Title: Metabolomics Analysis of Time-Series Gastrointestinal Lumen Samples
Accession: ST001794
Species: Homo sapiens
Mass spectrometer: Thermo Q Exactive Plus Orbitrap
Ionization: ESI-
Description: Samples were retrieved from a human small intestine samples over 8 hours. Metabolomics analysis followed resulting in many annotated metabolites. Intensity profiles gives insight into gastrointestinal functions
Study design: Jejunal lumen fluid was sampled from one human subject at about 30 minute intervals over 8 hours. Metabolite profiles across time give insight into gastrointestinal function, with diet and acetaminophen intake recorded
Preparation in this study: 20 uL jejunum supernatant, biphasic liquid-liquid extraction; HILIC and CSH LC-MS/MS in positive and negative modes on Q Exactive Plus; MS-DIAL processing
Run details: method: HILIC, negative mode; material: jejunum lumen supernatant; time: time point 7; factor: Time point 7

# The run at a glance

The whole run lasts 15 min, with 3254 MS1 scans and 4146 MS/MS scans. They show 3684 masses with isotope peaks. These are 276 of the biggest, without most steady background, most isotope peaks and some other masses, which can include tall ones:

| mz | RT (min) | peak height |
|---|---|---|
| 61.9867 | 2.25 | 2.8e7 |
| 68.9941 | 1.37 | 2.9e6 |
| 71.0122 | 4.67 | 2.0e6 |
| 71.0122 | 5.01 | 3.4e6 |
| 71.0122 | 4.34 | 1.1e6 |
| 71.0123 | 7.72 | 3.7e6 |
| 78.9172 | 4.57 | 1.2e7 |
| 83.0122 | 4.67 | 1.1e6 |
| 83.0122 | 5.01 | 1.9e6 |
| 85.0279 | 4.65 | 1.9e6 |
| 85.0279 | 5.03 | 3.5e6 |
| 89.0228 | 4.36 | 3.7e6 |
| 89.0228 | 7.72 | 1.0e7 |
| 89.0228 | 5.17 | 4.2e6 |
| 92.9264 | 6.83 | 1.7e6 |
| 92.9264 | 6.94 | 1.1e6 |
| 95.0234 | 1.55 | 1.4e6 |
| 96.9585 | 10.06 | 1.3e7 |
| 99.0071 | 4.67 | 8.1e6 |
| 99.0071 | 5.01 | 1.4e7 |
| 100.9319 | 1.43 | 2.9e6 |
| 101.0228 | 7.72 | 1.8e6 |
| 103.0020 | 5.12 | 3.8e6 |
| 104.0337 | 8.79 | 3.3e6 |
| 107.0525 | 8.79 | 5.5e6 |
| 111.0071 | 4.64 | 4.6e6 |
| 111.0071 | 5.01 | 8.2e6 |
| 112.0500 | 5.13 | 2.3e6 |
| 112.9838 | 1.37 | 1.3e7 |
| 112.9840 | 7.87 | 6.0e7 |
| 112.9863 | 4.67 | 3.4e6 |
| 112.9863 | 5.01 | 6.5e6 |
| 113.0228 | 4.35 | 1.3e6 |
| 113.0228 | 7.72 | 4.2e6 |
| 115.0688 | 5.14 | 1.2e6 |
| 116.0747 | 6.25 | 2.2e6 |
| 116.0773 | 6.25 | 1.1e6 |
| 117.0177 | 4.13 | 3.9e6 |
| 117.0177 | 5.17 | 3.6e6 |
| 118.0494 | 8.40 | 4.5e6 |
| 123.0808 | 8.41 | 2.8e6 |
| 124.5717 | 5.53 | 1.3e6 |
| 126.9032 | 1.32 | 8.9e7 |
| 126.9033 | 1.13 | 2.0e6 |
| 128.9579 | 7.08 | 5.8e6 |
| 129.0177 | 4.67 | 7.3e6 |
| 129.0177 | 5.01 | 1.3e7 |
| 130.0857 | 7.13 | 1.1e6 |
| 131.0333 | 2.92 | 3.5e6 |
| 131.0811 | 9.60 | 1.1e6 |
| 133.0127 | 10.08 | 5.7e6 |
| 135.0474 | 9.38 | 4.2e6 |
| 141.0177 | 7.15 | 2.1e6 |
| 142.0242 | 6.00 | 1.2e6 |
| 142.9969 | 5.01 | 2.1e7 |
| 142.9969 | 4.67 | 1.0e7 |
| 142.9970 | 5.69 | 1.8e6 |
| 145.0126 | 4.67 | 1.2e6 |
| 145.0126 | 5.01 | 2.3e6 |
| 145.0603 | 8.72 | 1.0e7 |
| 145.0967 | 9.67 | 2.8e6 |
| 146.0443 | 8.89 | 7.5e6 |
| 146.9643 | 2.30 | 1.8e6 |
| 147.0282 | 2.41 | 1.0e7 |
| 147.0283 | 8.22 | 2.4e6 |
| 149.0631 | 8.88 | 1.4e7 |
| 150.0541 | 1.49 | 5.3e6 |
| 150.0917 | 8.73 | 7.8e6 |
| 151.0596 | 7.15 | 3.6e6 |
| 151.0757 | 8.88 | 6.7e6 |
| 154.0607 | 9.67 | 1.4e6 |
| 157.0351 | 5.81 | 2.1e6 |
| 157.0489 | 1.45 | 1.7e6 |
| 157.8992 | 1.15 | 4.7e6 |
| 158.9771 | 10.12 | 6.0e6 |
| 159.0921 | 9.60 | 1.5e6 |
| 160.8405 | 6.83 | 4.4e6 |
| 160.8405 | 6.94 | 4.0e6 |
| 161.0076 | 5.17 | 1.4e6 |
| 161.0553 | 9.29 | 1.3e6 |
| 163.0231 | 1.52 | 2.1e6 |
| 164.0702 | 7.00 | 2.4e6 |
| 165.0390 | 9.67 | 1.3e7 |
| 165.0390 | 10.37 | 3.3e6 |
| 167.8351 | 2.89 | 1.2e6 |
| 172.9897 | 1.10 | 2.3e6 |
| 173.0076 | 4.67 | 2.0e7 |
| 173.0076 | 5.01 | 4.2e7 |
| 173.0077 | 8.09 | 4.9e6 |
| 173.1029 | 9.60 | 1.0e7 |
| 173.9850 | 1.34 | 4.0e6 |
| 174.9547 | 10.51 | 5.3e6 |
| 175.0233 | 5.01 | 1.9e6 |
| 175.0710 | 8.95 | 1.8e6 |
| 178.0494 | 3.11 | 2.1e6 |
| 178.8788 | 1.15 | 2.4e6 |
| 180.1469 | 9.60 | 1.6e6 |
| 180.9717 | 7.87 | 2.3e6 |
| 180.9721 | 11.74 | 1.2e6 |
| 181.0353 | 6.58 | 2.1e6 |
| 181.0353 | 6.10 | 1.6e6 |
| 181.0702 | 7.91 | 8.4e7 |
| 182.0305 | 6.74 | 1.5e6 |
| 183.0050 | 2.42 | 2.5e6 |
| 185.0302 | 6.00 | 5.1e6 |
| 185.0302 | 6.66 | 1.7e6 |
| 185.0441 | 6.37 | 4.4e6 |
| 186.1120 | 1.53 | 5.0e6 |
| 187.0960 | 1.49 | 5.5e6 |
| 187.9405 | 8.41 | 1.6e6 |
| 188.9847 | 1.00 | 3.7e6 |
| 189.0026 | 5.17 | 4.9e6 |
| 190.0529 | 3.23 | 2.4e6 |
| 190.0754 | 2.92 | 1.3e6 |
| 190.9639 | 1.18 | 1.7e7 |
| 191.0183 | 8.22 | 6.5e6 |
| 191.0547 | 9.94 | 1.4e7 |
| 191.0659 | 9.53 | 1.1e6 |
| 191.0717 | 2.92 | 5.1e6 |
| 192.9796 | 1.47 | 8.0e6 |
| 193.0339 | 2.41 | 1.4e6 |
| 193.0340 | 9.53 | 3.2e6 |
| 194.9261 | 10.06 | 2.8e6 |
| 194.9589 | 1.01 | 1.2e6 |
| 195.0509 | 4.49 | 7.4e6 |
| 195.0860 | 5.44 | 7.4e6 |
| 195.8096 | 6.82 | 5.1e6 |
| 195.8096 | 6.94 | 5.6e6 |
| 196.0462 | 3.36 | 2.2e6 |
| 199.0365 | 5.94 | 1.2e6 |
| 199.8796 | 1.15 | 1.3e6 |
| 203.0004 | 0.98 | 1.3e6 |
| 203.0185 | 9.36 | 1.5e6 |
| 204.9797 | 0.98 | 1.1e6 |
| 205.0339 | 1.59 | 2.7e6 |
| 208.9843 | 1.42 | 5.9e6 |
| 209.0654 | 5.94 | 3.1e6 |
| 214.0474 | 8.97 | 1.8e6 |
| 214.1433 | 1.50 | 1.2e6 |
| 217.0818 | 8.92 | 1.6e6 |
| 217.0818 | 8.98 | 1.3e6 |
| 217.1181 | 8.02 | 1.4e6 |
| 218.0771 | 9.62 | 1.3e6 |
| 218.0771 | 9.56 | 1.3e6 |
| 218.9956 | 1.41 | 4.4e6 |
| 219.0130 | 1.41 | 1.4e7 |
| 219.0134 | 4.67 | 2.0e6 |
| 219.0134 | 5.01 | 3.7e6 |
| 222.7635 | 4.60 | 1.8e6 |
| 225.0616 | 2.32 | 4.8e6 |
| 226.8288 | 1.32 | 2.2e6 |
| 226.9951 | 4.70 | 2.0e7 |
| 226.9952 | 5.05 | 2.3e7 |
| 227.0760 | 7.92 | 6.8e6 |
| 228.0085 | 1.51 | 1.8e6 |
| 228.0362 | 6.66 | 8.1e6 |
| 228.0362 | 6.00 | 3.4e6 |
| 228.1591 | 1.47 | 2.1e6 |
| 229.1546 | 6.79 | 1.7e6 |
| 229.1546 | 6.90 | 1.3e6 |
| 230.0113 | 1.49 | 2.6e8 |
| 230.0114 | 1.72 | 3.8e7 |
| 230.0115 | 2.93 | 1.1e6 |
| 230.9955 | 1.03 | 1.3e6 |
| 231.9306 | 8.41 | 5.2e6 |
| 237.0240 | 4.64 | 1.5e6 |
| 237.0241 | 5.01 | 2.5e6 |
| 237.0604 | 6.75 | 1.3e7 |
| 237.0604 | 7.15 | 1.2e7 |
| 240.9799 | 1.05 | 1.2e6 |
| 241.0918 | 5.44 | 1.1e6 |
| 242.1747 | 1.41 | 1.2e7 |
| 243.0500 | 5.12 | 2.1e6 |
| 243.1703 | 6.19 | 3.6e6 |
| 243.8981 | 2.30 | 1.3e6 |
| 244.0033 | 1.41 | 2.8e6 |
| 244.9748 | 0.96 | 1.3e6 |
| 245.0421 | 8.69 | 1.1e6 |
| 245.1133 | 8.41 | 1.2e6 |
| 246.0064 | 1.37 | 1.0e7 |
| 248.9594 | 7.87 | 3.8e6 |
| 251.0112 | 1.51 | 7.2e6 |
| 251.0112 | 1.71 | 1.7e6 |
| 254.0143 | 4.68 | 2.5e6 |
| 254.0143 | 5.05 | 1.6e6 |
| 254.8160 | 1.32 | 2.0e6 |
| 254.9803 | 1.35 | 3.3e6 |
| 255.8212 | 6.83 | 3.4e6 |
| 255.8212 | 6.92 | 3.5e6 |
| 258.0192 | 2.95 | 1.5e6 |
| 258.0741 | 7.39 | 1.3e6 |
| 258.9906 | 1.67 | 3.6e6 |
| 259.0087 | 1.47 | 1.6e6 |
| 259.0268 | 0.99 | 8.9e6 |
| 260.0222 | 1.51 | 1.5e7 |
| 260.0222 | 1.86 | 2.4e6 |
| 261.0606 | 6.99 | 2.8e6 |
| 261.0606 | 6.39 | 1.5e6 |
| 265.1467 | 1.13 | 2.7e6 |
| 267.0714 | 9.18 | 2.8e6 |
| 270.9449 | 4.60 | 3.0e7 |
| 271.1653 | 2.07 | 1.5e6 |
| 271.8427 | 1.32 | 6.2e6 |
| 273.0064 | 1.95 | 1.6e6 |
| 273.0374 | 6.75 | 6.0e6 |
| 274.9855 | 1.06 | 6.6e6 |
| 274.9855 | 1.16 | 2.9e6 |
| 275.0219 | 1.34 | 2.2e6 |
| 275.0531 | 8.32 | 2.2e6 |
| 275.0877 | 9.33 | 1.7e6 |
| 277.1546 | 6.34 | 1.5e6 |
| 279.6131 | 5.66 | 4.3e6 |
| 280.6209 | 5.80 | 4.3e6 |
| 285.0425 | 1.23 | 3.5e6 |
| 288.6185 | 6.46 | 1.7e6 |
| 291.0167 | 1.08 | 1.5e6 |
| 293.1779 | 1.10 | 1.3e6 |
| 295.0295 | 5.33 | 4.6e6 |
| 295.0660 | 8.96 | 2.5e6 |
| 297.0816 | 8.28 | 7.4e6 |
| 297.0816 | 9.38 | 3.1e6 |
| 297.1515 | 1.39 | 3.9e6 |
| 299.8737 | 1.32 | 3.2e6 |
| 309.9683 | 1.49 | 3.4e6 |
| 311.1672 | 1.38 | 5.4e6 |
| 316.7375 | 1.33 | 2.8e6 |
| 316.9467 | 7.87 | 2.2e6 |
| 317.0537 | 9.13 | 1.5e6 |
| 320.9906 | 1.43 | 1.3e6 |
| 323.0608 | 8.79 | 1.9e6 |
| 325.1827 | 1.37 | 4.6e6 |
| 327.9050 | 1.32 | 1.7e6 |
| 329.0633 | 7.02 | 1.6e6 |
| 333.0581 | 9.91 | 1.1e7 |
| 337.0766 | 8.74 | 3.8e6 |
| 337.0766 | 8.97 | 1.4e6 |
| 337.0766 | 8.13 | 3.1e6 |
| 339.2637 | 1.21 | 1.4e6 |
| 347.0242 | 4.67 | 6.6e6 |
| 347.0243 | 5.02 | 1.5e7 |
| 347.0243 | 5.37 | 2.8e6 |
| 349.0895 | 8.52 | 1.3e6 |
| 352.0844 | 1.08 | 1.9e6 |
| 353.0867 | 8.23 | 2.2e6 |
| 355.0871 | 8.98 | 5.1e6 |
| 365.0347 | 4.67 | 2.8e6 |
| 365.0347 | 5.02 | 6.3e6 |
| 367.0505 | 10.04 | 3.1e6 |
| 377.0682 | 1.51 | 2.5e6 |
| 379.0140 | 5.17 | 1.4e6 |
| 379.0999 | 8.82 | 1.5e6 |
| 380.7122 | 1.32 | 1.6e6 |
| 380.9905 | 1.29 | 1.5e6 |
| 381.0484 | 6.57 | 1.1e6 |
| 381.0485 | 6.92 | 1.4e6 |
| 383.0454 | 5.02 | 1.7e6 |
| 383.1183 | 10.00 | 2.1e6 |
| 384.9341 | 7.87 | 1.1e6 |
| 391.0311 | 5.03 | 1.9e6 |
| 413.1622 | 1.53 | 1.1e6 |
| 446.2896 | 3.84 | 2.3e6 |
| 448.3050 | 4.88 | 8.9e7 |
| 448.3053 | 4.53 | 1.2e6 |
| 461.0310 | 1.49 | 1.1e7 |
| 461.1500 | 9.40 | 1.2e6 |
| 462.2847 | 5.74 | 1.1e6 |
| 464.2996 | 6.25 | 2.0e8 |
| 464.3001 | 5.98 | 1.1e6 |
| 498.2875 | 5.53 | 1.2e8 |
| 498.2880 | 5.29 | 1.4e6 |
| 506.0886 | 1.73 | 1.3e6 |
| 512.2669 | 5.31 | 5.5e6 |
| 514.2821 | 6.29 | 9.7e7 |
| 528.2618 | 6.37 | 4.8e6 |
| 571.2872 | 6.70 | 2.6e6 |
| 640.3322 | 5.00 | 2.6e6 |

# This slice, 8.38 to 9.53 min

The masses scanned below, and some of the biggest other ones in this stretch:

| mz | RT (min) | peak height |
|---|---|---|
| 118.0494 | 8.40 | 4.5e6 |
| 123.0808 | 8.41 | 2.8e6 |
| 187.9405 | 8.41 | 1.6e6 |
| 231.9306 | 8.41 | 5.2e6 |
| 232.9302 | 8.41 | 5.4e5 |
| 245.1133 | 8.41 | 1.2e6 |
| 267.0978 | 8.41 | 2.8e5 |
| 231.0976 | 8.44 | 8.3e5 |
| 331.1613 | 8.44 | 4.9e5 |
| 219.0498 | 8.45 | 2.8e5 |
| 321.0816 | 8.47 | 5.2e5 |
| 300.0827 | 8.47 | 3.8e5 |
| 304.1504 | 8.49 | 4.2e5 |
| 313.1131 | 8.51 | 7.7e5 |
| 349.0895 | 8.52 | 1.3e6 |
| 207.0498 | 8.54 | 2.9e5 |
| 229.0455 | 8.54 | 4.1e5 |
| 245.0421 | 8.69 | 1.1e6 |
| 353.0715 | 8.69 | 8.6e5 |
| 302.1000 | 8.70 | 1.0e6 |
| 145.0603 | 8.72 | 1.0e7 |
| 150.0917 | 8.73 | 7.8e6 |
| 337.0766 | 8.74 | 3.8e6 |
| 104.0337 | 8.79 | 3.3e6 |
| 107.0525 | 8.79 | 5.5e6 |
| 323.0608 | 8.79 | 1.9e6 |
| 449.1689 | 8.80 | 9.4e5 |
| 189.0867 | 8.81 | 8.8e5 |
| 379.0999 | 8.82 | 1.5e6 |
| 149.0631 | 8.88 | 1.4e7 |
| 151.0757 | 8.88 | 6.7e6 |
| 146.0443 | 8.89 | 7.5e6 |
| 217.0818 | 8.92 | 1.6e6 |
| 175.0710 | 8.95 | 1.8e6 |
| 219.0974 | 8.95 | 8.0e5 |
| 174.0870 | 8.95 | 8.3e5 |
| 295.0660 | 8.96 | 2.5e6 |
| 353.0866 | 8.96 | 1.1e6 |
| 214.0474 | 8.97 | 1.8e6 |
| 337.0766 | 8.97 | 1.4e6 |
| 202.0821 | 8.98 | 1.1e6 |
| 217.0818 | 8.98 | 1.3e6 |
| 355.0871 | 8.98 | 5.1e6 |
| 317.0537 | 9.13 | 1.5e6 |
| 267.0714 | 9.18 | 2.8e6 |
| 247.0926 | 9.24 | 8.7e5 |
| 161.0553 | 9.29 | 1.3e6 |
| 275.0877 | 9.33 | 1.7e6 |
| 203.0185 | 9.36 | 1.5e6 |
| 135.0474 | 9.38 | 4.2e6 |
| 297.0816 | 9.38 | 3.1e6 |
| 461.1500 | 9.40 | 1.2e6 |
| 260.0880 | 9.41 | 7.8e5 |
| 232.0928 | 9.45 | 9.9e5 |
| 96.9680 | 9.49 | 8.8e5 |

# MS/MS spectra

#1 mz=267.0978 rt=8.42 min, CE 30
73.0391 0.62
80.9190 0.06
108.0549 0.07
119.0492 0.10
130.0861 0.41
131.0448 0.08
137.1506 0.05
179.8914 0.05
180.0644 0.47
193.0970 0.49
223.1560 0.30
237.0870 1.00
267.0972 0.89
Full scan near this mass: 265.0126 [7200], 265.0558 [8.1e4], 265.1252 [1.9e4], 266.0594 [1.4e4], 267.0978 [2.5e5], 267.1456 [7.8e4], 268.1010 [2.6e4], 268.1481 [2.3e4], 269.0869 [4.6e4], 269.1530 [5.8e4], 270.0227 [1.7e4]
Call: [M-H]- of C12H16N2O5. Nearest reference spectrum Ser-Tyr, NC(CO)C(=O)NC(Cc1ccc(O)cc1)C(=O)O; the fit is partial, so an isomer is as likely.
Peak formulas, by exact mass:
267.0972: precursor
237.0870: C11H13N2O4- (CH2O lost)
193.0970: C10H13N2O2- (C2H2O3 lost)
180.0644: C9H10NO3- (C3H5NO2 lost)
131.0448: C4H7N2O3- (C8H8O2 lost)
119.0492: C8H7O- (C4H8N2O4 lost)
73.0391: C2H5N2O- (C10H10O4 lost)

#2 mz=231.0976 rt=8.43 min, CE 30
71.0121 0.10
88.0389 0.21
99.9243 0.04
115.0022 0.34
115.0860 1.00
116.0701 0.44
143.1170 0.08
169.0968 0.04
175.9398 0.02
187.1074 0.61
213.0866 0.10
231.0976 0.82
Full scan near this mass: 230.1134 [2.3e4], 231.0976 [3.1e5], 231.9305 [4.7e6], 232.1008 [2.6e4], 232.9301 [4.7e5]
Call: Composition C9H15N2O5-; not identified further. Class: Carboxylic acids and derivatives.
Peak formulas, by exact mass:
231.0976: precursor
213.0866: C9H13N2O4- (H2O lost)
187.1074: C8H15N2O3- (CO2 lost)
169.0968: C8H13N2O2- (CH2O3 lost)
143.1170: C7H15N2O- (C2O4 lost)
116.0701: C5H10NO2- (C4H5NO3 lost)
115.0860: C5H11N2O- (C4H4O4 lost)
115.0022: C4H3O4- (C5H12N2O lost)
88.0389: C3H6NO2- (C6H9NO3 lost)
71.0121: C3H3O2- (C6H12N2O3 lost)

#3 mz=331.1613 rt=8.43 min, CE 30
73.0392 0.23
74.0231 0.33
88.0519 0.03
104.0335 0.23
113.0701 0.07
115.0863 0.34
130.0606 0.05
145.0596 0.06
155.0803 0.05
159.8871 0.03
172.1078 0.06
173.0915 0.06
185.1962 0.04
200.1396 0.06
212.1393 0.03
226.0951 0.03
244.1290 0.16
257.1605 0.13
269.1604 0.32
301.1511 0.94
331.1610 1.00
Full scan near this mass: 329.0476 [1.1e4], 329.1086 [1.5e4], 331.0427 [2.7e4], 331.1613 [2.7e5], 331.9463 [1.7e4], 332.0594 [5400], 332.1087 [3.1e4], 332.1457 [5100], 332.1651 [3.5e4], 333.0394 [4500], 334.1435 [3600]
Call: Likely formula C13H24N4O6 ([M-H]-, ion C13H23N4O6-). Class: Polypeptides.
Peak formulas, by exact mass:
331.1610: precursor
301.1511: C12H21N4O5- (CH2O lost)
269.1604: C12H21N4O3- (CH2O3 lost)
257.1605: C11H21N4O3- (C2H2O3 lost)
244.1290: C10H18N3O4- (C3H5NO2 lost)
200.1396: C9H18N3O2- (C4H5NO4 lost)
173.0915: C7H13N2O3- (C6H10N2O3 lost)
172.1078: C7H14N3O2- (C6H9NO4 lost)
155.0803: C7H11N2O2- (C6H12N2O4 lost)
145.0596: C5H9N2O3- (C8H14N2O3 lost)
130.0606: C4H8N3O2-
115.0863: C5H11N2O-
113.0701: C5H9N2O-
104.0335: C3H6NO3-
74.0231: C2H4NO2-
73.0392: C2H5N2O-
Possible structures for C13H24N4O6 [M-H]- (probability):
CC(NC(=O)CNC(=O)C(N)C(C)C)C(=O)NC(CO)C(=O)O (in silico), p=0.22
not listed, p=0.78

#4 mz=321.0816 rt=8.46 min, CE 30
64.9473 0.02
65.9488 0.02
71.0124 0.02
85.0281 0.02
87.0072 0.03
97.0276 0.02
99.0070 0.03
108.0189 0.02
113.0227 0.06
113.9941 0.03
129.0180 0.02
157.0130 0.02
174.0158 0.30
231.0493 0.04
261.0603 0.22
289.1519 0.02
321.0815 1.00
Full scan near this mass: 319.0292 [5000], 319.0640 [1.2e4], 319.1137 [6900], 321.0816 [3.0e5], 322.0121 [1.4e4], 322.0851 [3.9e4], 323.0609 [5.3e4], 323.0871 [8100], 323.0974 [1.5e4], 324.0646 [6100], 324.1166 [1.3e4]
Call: Composition C12H17O10-; not identified further.
Peak formulas, by exact mass:
321.0815: precursor
261.0603: C10H13O8- (C2H4O2 lost)
231.0493: C9H11O7- (C3H6O3 lost)
157.0130: C6H5O5- (C6H12O5 lost)
129.0180: C5H5O4- (C7H12O6 lost)
113.0227: C5H5O3-
99.0070: C4H3O3-
97.0276: C5H5O2-
87.0072: C3H3O3-
85.0281: C4H5O2-
71.0124: C3H3O2-

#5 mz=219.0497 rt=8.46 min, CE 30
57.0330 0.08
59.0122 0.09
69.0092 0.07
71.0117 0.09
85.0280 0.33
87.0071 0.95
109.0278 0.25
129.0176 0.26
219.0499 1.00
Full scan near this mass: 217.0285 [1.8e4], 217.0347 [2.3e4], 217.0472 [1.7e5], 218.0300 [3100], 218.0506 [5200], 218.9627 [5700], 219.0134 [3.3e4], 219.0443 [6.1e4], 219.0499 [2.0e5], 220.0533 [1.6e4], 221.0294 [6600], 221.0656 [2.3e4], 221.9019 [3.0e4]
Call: Composition C8H11O7-; not identified further.
Peak formulas, by exact mass:
219.0499: precursor
129.0176: C5H5O4- (C3H6O3 lost)
109.0278: C6H5O2- (C2H6O5 lost)
87.0071: C3H3O3- (C5H8O4 lost)
85.0280: C4H5O2- (C4H6O5 lost)
71.0117: C3H3O2- (C5H8O5 lost)
59.0122: C2H3O2- (C6H8O5 lost)
57.0330: C3H5O- (C5H6O6 lost)

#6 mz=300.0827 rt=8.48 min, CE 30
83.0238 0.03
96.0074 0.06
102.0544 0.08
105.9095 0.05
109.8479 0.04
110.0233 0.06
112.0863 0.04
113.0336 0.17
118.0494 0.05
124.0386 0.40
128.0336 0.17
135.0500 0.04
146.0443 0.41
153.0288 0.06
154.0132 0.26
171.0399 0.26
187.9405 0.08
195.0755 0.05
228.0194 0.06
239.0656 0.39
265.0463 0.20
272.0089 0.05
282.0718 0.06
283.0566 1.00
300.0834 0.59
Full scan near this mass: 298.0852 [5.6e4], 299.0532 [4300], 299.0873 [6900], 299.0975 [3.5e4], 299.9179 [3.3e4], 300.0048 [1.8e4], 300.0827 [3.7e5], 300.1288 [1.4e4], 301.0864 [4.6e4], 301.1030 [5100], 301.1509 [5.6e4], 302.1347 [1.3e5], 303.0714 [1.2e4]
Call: Neutral losses: NH3 to 283.0566, H2O + NH3 to 265.0463, C5H7NO3 to 171.0399. By mass alone: 102.0544 C4H8NO2-. Formula candidates: C11H14N3O7-, score 0.49; C9H19NO8P-, score 0.22.

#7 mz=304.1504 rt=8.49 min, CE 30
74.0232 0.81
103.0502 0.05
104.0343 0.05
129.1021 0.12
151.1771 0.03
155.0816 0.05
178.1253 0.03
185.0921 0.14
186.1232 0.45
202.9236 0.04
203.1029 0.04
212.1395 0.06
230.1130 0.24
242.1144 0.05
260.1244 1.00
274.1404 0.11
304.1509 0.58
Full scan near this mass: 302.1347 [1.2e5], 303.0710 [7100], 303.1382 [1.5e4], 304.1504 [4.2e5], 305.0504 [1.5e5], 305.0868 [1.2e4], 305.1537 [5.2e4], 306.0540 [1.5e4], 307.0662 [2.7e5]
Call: Composition C12H22N3O6-; not identified further.
Peak formulas, by exact mass:
304.1509: precursor
274.1404: C11H20N3O5- (CH2O lost)
260.1244: C10H18N3O5- (C2H4O lost)
242.1144: C10H16N3O4- (C2H6O2 lost)
230.1130: C9H16N3O4- (C3H6O2 lost)
212.1395: C10H18N3O2- (C2H4O4 lost)
186.1232: C8H16N3O2- (C4H6O4 lost)
185.0921: C8H13N2O3- (C4H9NO3 lost)
155.0816: C7H11N2O2- (C5H11NO4 lost)
129.1021: C6H13N2O- (C6H9NO5 lost)
104.0343: C3H6NO3-
103.0502: C3H7N2O2-
74.0232: C2H4NO2-

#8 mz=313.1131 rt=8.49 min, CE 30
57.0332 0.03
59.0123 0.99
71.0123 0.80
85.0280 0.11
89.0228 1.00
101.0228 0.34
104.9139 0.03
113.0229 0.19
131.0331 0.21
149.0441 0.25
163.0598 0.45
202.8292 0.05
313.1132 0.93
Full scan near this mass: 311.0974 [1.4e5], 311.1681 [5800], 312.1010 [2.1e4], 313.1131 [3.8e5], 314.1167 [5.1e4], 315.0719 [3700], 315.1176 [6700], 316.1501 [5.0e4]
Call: Composition C11H21O10-; not identified further.
Peak formulas, by exact mass:
313.1132: precursor
163.0598: C6H11O5- (C5H10O5 lost)
149.0441: C5H9O5- (C6H12O5 lost)
131.0331: C5H7O4- (C6H14O6 lost)
113.0229: C5H5O3-
101.0228: C4H5O3-
89.0228: C3H5O3-
85.0280: C4H5O2-
71.0123: C3H3O2-
59.0123: C2H3O2-

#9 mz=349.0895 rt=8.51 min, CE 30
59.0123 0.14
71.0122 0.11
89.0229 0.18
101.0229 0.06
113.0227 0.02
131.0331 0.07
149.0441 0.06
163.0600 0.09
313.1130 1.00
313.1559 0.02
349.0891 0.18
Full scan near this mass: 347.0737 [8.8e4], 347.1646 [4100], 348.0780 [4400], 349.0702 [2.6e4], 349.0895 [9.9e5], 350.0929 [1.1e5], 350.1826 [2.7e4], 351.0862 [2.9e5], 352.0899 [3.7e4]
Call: Level 3: related to the [M+Cl]- ion of maltitol, OCC(O)C(O)C(OC1OC(CO)C(O)C(O)C1O)C(O)CO, with -CH2O (-30.0106 Da). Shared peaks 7, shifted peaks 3. That gives C11H22O10 ([M+Cl]-). The formula is firmer than the structure.
Peak formulas, by exact mass:
349.0891: precursor
313.1130: C11H21O10- (HCl lost)
163.0600: C6H11O5- (C5H11ClO5 lost)
149.0441: C5H9O5-
131.0331: C5H7O4-
113.0227: C5H5O3-
101.0229: C4H5O3-
89.0229: C3H5O3-
71.0122: C3H3O2-
59.0123: C2H3O2-

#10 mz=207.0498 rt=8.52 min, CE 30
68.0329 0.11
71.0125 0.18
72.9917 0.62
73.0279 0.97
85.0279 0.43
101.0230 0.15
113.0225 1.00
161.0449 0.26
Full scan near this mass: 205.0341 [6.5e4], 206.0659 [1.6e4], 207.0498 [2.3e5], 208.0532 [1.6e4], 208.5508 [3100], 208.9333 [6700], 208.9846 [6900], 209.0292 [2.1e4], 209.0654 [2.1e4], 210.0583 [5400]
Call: Composition C7H11O7-; not identified further.
Peak formulas, by exact mass:
161.0449: C6H9O5- (CH2O2 lost)
113.0225: C5H5O3- (C2H6O4 lost)
101.0230: C4H5O3- (C3H6O4 lost)
85.0279: C4H5O2- (C3H6O5 lost)
73.0279: C3H5O2- (C4H6O5 lost)
72.9917: C2HO3- (C5H10O4 lost)
71.0125: C3H3O2- (C4H8O5 lost)

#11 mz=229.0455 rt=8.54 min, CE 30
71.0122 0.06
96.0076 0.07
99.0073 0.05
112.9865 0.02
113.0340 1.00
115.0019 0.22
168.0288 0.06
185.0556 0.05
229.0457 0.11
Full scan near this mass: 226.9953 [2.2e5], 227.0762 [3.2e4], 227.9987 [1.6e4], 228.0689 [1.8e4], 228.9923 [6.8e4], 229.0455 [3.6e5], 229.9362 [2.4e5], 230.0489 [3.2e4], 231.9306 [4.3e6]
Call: Composition C8H9N2O6-; not identified further.
Peak formulas, by exact mass:
229.0457: precursor
185.0556: C7H9N2O4- (CO2 lost)
168.0288: C7H6NO4- (CH3NO2 lost)
115.0019: C4H3O4- (C4H6N2O2 lost)
113.0340: C4H5N2O2- (C4H4O4 lost)
99.0073: C4H3O3- (C4H6N2O3 lost)
96.0076: C4H2NO2- (C4H7NO4 lost)
71.0122: C3H3O2- (C5H6N2O4 lost)

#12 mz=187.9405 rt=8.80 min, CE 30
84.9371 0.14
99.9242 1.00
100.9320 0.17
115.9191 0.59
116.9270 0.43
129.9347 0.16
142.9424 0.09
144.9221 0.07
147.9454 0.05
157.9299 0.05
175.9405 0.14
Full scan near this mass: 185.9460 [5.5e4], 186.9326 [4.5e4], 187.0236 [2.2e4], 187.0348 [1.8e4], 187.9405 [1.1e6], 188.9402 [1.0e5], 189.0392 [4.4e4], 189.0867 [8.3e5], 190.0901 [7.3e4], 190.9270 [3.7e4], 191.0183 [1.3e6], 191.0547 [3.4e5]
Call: Likely inorganic or metal-containing ion.

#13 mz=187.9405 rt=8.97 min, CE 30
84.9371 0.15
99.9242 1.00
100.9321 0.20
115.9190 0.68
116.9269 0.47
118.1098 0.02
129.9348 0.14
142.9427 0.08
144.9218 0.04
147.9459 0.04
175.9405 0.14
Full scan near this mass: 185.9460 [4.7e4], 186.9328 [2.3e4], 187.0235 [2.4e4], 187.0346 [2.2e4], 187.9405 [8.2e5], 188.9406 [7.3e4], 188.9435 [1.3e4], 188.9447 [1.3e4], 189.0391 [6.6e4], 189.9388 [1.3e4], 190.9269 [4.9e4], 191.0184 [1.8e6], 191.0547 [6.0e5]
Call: Likely inorganic or metal-containing ion.

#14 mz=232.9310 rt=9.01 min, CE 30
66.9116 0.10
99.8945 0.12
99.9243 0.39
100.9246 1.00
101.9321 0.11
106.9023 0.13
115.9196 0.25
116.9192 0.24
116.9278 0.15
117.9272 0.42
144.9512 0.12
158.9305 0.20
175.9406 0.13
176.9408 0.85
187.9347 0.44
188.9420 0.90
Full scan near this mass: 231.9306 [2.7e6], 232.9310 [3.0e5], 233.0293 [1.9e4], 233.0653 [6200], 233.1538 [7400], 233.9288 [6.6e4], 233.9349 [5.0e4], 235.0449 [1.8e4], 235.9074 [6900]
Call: Likely inorganic or metal-containing ion.

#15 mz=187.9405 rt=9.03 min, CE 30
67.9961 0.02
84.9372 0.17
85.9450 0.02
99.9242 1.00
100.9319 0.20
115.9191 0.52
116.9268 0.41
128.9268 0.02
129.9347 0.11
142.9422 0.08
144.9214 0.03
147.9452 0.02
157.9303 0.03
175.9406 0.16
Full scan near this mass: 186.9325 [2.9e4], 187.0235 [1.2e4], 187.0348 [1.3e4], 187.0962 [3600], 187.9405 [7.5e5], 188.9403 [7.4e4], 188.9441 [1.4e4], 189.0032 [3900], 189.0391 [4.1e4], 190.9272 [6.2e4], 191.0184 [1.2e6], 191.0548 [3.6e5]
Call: Likely inorganic or metal-containing ion.

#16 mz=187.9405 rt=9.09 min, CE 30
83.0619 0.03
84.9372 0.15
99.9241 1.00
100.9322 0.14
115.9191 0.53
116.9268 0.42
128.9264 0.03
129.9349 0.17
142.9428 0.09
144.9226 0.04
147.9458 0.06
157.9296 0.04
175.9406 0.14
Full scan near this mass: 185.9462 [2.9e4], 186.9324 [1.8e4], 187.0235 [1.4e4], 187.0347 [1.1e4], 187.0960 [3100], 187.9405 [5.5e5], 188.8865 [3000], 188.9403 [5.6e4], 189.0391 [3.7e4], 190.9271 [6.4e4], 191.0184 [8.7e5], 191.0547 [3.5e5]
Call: Likely inorganic or metal-containing ion.

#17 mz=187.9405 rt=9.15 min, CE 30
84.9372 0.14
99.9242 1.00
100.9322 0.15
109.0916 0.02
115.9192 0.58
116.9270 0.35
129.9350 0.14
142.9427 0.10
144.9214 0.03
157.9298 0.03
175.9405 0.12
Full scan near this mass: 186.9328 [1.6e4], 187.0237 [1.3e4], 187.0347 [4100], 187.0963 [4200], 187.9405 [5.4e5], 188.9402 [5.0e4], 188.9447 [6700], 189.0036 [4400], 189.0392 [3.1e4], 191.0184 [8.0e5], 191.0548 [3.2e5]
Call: Likely inorganic or metal-containing ion.

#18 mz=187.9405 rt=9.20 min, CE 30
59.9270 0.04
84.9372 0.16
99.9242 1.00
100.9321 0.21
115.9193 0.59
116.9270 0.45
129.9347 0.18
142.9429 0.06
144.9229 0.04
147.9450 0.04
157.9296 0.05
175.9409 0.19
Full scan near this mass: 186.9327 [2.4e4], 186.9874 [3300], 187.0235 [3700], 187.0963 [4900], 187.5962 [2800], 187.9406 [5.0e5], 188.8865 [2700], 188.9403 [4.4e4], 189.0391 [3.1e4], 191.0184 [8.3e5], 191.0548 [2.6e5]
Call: Likely inorganic or metal-containing ion.

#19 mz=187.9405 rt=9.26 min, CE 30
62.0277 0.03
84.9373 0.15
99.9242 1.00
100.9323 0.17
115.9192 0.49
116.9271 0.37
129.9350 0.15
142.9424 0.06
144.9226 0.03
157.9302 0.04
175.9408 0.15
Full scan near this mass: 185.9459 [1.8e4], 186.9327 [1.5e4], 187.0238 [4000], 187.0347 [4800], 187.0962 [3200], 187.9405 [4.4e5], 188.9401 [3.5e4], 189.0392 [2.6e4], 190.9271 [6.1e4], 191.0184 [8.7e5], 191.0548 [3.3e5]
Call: Likely inorganic or metal-containing ion.

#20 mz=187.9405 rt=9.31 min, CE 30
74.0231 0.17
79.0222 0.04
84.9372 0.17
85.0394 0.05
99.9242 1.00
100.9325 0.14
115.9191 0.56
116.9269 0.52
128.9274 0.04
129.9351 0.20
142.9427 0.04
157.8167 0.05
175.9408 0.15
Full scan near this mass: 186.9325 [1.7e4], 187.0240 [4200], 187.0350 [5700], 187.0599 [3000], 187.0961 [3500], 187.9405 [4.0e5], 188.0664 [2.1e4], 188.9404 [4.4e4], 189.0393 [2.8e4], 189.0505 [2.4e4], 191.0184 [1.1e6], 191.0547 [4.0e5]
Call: Likely inorganic or metal-containing ion.

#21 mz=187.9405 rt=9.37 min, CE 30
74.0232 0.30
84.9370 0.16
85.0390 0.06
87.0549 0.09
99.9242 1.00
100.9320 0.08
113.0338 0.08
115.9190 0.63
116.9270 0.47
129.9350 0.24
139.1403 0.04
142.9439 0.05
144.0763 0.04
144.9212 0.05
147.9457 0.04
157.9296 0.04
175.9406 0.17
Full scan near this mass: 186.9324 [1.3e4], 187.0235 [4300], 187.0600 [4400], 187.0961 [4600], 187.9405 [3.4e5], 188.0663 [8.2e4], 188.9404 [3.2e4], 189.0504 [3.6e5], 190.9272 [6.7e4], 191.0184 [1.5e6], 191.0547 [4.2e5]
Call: Likely inorganic or metal-containing ion.

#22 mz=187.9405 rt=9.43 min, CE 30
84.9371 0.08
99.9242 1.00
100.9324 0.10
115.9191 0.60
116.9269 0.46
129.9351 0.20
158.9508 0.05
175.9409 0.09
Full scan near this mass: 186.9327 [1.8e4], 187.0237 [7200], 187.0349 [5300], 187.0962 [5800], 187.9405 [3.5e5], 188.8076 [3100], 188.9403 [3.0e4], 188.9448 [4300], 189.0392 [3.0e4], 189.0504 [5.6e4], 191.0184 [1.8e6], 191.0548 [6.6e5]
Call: Likely inorganic or metal-containing ion.

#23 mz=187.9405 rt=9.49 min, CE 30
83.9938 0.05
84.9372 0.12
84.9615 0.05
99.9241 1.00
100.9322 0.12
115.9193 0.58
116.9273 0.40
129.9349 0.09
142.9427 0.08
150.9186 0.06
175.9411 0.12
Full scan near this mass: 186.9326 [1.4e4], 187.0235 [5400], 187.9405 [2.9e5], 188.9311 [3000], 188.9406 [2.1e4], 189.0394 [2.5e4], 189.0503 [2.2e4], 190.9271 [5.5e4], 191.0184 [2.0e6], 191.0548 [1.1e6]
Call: Likely inorganic or metal-containing ion.

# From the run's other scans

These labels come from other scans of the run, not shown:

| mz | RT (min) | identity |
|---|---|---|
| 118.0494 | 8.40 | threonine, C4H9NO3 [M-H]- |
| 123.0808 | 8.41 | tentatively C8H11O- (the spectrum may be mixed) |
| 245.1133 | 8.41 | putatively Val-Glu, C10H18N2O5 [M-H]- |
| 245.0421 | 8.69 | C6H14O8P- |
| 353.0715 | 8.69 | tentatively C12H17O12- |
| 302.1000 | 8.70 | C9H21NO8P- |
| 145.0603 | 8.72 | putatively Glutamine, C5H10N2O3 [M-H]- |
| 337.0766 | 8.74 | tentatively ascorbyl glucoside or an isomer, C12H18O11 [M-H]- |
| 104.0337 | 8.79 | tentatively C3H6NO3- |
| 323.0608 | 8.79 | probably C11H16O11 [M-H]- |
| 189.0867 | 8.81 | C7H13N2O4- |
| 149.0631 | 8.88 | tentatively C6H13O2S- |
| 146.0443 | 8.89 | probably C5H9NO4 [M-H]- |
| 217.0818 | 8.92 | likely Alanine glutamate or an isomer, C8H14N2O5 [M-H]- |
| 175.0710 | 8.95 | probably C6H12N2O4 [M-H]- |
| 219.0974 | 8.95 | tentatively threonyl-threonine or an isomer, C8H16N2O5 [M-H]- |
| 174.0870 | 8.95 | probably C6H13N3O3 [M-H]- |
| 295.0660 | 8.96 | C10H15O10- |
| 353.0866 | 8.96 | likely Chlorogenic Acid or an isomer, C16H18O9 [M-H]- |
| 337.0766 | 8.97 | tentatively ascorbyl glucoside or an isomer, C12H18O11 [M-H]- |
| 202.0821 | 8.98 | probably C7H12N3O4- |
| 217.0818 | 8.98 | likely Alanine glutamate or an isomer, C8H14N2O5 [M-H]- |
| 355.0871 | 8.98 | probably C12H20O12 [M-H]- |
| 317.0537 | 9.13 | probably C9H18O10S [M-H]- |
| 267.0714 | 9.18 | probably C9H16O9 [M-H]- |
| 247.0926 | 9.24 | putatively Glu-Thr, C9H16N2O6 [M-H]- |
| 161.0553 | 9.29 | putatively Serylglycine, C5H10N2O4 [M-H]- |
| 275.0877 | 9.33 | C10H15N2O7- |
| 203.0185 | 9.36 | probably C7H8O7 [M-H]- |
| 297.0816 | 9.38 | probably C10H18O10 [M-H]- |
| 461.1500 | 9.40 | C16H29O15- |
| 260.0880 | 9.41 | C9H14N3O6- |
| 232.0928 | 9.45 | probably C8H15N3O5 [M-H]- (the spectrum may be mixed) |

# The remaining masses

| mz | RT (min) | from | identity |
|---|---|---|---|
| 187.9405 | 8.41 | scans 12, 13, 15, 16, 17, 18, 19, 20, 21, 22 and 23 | probably an inorganic or metal-containing ion |
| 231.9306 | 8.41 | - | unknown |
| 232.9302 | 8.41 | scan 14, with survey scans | probably an isotope peak of 231.9306 |
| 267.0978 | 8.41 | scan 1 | tentatively Ser-Tyr or an isomer, C12H16N2O5 [M-H]- |
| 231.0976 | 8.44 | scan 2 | C9H15N2O5- |
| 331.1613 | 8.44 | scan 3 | probably C13H24N4O6 [M-H]- |
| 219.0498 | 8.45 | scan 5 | C8H11O7- |
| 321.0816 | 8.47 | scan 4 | C12H17O10- |
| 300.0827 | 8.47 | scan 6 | unknown |
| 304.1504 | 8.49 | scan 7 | C12H22N3O6- |
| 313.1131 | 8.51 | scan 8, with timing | probably [M-H]- of the molecule that gives 349.0895 (C11H22O10) |
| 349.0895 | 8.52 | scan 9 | probably C11H22O10 [M+Cl]- |
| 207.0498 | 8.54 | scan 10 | C7H11O7- |
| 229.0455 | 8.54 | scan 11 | C8H9N2O6- |
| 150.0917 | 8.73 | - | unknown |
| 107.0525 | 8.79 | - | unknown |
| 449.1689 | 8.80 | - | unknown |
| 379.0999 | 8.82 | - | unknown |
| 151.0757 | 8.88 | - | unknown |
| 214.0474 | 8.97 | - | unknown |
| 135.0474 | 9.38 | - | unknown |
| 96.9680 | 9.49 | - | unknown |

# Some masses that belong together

- At 8.52 min, 2 masses probably come from one molecule, C11H22O10: 349.0895 [M+Cl]- and 313.1131 [M-H]-.